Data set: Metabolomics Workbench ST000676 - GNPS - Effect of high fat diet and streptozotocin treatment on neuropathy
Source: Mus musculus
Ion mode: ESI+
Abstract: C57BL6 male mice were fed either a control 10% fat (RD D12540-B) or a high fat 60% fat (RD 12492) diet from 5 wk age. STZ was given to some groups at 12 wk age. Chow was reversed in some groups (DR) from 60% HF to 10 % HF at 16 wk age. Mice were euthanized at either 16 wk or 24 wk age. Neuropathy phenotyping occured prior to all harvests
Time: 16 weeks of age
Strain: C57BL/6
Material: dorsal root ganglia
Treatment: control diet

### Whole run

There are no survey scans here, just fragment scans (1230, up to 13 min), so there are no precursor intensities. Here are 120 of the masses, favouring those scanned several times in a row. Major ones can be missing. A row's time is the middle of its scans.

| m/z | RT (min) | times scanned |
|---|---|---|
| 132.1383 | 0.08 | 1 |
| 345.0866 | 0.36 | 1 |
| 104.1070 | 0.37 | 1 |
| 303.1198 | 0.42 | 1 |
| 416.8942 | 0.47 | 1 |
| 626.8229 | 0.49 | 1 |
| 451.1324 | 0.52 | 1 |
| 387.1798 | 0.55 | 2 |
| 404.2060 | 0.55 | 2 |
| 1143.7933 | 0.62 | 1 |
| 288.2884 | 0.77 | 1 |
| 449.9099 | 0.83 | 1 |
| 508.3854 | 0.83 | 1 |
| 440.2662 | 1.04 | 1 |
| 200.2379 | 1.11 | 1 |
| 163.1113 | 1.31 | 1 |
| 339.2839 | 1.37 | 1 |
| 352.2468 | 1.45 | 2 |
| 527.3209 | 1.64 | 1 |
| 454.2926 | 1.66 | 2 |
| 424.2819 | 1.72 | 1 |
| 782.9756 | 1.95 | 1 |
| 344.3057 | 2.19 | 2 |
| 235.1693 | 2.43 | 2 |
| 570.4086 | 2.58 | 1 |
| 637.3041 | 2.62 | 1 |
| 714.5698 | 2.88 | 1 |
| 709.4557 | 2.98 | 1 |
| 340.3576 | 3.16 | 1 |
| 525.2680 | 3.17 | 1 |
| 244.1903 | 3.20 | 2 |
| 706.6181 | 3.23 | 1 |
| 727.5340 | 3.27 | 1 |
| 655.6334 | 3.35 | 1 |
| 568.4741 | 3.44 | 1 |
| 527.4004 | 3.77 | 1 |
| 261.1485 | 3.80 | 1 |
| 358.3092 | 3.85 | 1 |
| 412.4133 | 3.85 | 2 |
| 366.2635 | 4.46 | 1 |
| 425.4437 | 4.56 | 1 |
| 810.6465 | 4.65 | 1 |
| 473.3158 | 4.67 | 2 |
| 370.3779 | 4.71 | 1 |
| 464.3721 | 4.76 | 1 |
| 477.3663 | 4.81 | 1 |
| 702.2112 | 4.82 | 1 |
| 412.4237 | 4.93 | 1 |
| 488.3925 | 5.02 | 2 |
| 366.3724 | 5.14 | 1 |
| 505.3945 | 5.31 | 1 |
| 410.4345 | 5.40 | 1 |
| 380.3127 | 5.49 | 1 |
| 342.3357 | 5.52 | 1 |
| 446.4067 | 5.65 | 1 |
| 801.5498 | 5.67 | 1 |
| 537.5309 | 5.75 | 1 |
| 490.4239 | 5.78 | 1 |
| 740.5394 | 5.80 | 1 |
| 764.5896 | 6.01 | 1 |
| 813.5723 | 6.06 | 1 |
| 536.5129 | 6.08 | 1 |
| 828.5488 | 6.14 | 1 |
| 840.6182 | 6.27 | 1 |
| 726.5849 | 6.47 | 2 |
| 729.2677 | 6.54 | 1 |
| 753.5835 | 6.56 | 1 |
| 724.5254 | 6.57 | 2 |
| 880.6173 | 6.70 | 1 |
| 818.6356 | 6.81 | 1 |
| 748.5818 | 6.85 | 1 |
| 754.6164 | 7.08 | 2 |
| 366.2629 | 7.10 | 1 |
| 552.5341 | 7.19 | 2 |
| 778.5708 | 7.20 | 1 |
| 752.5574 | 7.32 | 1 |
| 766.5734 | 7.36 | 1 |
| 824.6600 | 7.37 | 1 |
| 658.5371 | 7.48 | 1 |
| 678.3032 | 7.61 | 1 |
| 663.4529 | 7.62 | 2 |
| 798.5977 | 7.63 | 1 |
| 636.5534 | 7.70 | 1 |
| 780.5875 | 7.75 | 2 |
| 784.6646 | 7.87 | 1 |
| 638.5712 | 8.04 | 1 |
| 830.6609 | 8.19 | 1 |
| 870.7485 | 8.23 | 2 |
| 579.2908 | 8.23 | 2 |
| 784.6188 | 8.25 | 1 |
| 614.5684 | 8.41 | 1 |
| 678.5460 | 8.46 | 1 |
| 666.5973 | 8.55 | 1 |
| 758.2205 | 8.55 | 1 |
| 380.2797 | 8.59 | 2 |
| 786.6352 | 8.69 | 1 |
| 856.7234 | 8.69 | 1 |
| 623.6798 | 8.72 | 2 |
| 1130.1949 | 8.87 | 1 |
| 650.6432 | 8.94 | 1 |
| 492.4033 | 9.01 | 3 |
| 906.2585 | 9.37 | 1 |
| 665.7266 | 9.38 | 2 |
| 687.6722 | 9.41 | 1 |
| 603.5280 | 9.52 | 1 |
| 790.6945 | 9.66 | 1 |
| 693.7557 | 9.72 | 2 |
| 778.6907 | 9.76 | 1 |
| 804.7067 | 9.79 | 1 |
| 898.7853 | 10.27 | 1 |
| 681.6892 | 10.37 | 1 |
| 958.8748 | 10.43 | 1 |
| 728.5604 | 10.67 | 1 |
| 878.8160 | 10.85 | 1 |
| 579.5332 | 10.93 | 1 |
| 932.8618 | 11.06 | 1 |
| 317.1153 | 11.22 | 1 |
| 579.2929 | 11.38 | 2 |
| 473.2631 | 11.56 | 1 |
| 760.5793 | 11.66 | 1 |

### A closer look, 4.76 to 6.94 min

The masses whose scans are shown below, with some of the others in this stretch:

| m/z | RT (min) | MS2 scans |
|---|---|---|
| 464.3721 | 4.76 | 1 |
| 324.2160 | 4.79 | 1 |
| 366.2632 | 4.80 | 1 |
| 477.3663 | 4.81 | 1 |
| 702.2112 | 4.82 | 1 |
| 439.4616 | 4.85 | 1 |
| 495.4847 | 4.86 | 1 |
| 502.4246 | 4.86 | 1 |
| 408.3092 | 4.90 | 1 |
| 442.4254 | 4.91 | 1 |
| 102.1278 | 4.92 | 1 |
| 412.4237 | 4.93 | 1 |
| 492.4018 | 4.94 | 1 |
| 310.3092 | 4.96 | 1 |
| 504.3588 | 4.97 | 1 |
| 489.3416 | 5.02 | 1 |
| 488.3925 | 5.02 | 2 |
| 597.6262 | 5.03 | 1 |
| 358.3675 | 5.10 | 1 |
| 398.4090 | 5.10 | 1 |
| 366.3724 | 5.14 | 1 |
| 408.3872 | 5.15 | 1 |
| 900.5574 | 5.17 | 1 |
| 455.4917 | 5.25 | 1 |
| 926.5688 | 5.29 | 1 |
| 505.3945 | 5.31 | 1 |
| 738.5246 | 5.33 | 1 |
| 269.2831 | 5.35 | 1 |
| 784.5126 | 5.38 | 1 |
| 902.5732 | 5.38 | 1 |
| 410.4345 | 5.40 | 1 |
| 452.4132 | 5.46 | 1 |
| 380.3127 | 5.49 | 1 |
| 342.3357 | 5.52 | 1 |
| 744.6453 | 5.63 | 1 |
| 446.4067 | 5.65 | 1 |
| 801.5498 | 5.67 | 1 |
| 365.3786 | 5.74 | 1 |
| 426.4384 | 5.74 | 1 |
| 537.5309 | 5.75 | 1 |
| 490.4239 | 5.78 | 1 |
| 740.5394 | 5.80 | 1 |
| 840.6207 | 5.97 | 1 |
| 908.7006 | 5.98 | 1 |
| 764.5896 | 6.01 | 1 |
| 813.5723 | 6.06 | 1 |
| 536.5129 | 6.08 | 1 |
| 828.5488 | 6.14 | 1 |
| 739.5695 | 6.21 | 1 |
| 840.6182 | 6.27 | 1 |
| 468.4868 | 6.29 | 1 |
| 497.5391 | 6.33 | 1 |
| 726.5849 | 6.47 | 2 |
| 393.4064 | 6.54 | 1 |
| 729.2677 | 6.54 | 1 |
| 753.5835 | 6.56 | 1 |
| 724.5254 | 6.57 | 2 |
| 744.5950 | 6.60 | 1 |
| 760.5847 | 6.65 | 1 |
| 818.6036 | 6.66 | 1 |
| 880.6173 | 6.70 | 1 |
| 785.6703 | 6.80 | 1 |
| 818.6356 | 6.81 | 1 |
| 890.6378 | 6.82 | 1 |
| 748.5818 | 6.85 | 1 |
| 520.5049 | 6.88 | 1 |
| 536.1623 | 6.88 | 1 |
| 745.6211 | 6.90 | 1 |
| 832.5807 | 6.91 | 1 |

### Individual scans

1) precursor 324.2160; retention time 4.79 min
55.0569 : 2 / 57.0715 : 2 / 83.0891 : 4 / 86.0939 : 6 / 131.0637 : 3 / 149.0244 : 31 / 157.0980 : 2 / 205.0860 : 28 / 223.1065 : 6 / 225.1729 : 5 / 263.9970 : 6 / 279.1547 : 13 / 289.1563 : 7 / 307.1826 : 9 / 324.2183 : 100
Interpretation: The ion is C18H30NO4+. This scan alone may not settle the call.

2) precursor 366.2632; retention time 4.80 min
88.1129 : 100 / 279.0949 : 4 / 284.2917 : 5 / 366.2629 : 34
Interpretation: Tentative composition C21H36NO4+. Estimated probability 0.85.
Peak assignments: 88.1129 = C5H14N+; 366.2629 = C21H36NO4+ precursor

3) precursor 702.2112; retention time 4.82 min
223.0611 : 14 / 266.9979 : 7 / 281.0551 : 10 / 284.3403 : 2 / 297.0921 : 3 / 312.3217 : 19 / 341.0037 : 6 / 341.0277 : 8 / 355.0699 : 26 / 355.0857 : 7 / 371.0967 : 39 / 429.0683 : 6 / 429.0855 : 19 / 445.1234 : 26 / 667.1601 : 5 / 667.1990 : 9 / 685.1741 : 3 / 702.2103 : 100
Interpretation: Likely siloxane background ion. This scan alone may not settle the call. Estimated probability 0.93.

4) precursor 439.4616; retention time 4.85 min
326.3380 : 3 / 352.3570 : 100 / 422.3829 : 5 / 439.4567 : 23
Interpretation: Formula candidates: C28H59N2O+ 0.44.

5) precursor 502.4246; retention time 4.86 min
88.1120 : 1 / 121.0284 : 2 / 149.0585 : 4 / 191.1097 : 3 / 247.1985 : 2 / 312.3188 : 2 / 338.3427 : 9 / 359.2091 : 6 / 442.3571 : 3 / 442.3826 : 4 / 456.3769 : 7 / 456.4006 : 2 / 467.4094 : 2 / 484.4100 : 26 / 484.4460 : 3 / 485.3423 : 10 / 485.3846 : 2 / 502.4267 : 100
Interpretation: Tentative composition C32H56NO3+. This scan alone may not settle the call.

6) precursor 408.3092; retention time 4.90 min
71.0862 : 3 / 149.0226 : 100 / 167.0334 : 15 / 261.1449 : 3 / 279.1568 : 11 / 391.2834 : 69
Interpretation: Likely formula C24H38O4 ([M+NH4]+, ion C24H42NO4+). Estimated probability 0.87. Class: Benzene and substituted derivatives.
Peak assignments: 149.0226 = C8H5O3+; 167.0334 = C8H7O4+; 391.2834 = C24H39O4+

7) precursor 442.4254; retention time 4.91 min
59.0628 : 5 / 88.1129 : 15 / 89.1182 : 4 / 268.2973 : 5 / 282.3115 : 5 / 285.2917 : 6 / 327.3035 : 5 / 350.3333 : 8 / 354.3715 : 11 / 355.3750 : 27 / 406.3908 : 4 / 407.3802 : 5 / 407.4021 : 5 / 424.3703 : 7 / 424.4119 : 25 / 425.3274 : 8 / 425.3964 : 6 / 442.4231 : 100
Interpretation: Tentative composition C27H56NO3+.

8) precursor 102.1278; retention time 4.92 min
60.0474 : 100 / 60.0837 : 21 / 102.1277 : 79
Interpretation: Tentative composition C6H16N+.

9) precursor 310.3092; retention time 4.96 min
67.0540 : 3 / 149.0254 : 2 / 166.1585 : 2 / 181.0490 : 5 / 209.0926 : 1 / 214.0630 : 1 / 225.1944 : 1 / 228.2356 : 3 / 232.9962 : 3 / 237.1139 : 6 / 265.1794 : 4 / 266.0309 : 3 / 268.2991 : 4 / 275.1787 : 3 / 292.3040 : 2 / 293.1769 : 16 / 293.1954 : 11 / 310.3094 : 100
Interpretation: Losses from the precursor: C2H2O to 268.2991. By mass alone: 166.1585 C11H20N+, 67.0540 C5H7+.

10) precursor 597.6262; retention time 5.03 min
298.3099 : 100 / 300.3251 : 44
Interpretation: Formula candidates: C38H81N2O2+ 0.27.

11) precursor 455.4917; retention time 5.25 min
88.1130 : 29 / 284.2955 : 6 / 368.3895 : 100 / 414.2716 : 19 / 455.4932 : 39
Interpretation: Formula candidates: C29H63N2O+ 0.68. Top candidate: [M+H]+ of C29H62N2O. If C29H63N2O+: assigned ions: 368.3895 C24H50NO+, 284.2955 C18H38NO+, 88.1130 C5H14N+.

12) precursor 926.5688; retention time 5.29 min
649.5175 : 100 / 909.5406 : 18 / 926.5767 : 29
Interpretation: Likely formula C49H81O13P ([M+NH4]+, ion C49H85NO13P+). Estimated probability 0.87.

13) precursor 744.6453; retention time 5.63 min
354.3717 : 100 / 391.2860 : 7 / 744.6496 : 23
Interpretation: Formula candidates: C47H86NO5+ 0.25.

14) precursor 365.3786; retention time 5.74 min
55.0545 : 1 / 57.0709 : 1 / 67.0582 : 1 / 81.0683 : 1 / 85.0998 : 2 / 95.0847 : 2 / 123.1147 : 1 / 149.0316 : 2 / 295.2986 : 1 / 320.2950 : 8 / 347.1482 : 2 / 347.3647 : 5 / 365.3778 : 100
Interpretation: By mass alone: 95.0847 C7H11+, 55.0545 C4H7+.

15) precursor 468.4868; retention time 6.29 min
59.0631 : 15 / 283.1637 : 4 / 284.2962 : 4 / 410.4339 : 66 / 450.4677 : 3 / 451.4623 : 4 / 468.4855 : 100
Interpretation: Formula candidates: C29H62N3O+ 0.84. Top candidate: [M+H]+ of C29H61N3O. If C29H62N3O+: peaks explained: 451.4623 C29H59N2O+, 410.4339 C27H56NO+, 284.2962 C18H38NO+.

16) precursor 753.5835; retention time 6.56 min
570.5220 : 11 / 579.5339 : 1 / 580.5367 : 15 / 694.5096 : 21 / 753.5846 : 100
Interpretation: Likely formula C41H83N2O6P ([M+Na]+, ion C41H83N2NaO6P+). Estimated probability 0.86.
Peak assignments: 694.5096 = C38H74NNaO6P+; 753.5846 = C41H83N2NaO6P+ precursor

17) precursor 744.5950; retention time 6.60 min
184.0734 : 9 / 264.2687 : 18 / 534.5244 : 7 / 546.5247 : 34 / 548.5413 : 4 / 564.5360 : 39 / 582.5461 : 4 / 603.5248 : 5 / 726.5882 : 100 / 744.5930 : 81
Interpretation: A weak lead: HexCer 36:1;O3, C42H81NO9, [M+H]+. Estimated probability 0.54.
Peak assignments: 264.2687 = C18H34N+; 534.5244 = C35H68NO2+; 546.5247 = C36H68NO2+; 548.5413 = C36H70NO2+; 564.5360 = C36H70NO3+; 582.5461 = C36H72NO4+; 726.5882 = C42H80NO8+; 744.5930 = C42H82NO9+ precursor

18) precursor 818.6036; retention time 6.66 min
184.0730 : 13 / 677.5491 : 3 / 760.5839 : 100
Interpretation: Tentative composition C48H85NO7P+. This scan alone may not settle the call.

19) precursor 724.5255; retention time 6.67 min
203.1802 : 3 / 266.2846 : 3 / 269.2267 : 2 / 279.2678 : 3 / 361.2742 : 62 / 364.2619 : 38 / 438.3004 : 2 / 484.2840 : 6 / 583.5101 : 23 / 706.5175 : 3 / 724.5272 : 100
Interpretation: A weak lead: PE O-36:5, C41H74NO7P, [M+H]+. Estimated probability 0.59.
Peak assignments: 203.1802 = C15H23+; 266.2846 = C18H36N+; 279.2678 = C19H35O+; 361.2742 = C23H37O3+; 484.2840 = C25H43NO6P+; 583.5101 = C39H67O3+; 706.5175 = C41H73NO6P+; 724.5272 = C41H75NO7P+ precursor

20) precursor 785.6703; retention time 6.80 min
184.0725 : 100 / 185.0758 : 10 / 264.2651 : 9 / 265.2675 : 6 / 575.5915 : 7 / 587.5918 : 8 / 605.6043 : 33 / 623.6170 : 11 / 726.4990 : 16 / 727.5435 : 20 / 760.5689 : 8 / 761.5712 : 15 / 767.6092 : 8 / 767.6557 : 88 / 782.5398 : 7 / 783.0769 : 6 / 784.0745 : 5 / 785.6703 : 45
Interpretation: Losses from the precursor: C6H10O5 to 623.6170, C6H12O6 to 605.6043.

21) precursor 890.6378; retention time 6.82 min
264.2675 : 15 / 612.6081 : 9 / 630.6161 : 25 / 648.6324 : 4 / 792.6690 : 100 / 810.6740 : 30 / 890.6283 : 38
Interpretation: A weak lead: SHexCer 42:2;O2, C48H91NO11S, [M+H]+. Estimated probability 0.64.
Peak assignments: 264.2675 = C18H34N+; 630.6161 = C42H80NO2+; 648.6324 = C42H82NO3+; 792.6690 = C48H90NO7+; 890.6283 = C48H92NO11S+ precursor

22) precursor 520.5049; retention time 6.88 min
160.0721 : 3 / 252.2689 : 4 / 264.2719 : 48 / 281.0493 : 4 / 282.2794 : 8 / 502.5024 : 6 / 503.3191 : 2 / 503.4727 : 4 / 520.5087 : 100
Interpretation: The ion is C34H66NO2+. This scan alone may not settle the call.

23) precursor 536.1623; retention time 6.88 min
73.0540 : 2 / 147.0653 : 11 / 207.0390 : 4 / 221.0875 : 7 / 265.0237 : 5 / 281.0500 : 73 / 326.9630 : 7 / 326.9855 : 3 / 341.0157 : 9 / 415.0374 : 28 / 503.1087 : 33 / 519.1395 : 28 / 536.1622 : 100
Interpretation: Likely siloxane background ion. Estimated probability 0.95.

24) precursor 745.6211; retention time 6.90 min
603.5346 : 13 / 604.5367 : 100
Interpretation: Tentative composition C42H86N2O6P+.

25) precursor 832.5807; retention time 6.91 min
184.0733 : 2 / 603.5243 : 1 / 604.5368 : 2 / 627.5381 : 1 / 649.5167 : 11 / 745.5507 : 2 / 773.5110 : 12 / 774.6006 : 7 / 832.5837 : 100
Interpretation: Likely formula C46H84NO8P ([M+Na]+, ion C46H84NNaO8P+). This scan alone may not settle the call. Estimated probability 0.75.
Peak assignments: 773.5110 = C43H75NaO8P+; 832.5837 = C46H84NNaO8P+ precursor

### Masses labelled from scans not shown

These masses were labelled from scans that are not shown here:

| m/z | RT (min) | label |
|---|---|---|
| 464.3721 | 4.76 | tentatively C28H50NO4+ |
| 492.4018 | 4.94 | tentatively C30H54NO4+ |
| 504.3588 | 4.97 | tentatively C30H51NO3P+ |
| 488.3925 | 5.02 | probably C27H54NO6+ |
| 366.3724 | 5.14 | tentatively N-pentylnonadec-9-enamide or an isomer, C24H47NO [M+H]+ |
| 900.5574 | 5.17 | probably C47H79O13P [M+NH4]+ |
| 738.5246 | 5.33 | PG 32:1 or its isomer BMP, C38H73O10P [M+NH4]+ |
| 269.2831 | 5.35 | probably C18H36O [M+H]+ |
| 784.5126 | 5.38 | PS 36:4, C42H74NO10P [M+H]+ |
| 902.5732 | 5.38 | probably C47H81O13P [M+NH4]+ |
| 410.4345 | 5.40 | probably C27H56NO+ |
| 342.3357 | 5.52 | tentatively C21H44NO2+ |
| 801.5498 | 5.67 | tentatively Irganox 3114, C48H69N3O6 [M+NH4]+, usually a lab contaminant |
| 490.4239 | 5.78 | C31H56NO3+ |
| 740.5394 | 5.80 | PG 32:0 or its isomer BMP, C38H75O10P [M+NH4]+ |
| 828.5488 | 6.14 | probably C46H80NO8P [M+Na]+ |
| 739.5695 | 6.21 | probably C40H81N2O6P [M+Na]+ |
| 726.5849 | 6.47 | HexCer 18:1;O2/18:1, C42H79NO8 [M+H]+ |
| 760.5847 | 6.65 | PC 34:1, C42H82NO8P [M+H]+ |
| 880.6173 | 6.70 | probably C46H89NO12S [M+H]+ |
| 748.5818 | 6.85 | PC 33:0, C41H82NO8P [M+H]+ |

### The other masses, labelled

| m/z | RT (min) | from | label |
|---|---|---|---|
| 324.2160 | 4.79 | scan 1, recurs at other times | probably C18H30NO4+ (perhaps background, or a peak's tail) |
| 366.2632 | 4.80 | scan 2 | tentatively C21H36NO4+ |
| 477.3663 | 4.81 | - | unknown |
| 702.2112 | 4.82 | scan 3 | probably a siloxane background ion |
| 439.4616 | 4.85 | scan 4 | unknown |
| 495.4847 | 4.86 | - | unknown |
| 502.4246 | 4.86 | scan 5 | tentatively C32H56NO3+ |
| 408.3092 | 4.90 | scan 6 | probably C24H38O4 [M+NH4]+ |
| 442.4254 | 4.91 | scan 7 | tentatively C27H56NO3+ |
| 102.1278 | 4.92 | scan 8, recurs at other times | tentatively C6H16N+ (perhaps background, or a peak's tail) |
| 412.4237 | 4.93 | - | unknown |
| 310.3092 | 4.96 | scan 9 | unknown |
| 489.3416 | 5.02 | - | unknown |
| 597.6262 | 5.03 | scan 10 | unknown |
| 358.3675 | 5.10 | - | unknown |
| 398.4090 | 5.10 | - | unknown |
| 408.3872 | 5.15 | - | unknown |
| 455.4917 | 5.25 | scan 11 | unknown |
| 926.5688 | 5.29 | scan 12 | probably C49H81O13P [M+NH4]+ |
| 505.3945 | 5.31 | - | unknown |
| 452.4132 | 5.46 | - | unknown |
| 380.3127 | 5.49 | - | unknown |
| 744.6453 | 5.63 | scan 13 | unknown |
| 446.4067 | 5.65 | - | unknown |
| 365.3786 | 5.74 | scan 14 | unknown |
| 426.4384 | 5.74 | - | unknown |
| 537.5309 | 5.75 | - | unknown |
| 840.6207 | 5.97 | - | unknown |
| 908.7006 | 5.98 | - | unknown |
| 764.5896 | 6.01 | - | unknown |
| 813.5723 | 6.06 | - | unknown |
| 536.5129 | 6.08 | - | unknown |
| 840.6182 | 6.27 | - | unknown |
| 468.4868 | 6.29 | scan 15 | unknown |
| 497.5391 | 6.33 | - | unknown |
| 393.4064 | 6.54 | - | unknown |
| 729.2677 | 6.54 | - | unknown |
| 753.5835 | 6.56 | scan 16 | probably C41H83N2O6P [M+Na]+ |
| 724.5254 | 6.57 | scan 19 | tentatively PE O-36:5, C41H74NO7P [M+H]+ |
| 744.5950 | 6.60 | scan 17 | tentatively HexCer 36:1;O3, C42H81NO9 [M+H]+ |
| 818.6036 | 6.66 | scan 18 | tentatively C48H85NO7P+ |
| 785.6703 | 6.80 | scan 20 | unknown |
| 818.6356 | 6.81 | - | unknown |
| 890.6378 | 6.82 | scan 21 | tentatively SHexCer 42:2;O2, C48H91NO11S [M+H]+ |
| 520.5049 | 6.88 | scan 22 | probably C34H66NO2+ |
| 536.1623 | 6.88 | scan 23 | probably a siloxane background ion |
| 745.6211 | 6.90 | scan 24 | tentatively C42H86N2O6P+ |
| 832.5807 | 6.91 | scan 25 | probably C46H84NO8P [M+Na]+ |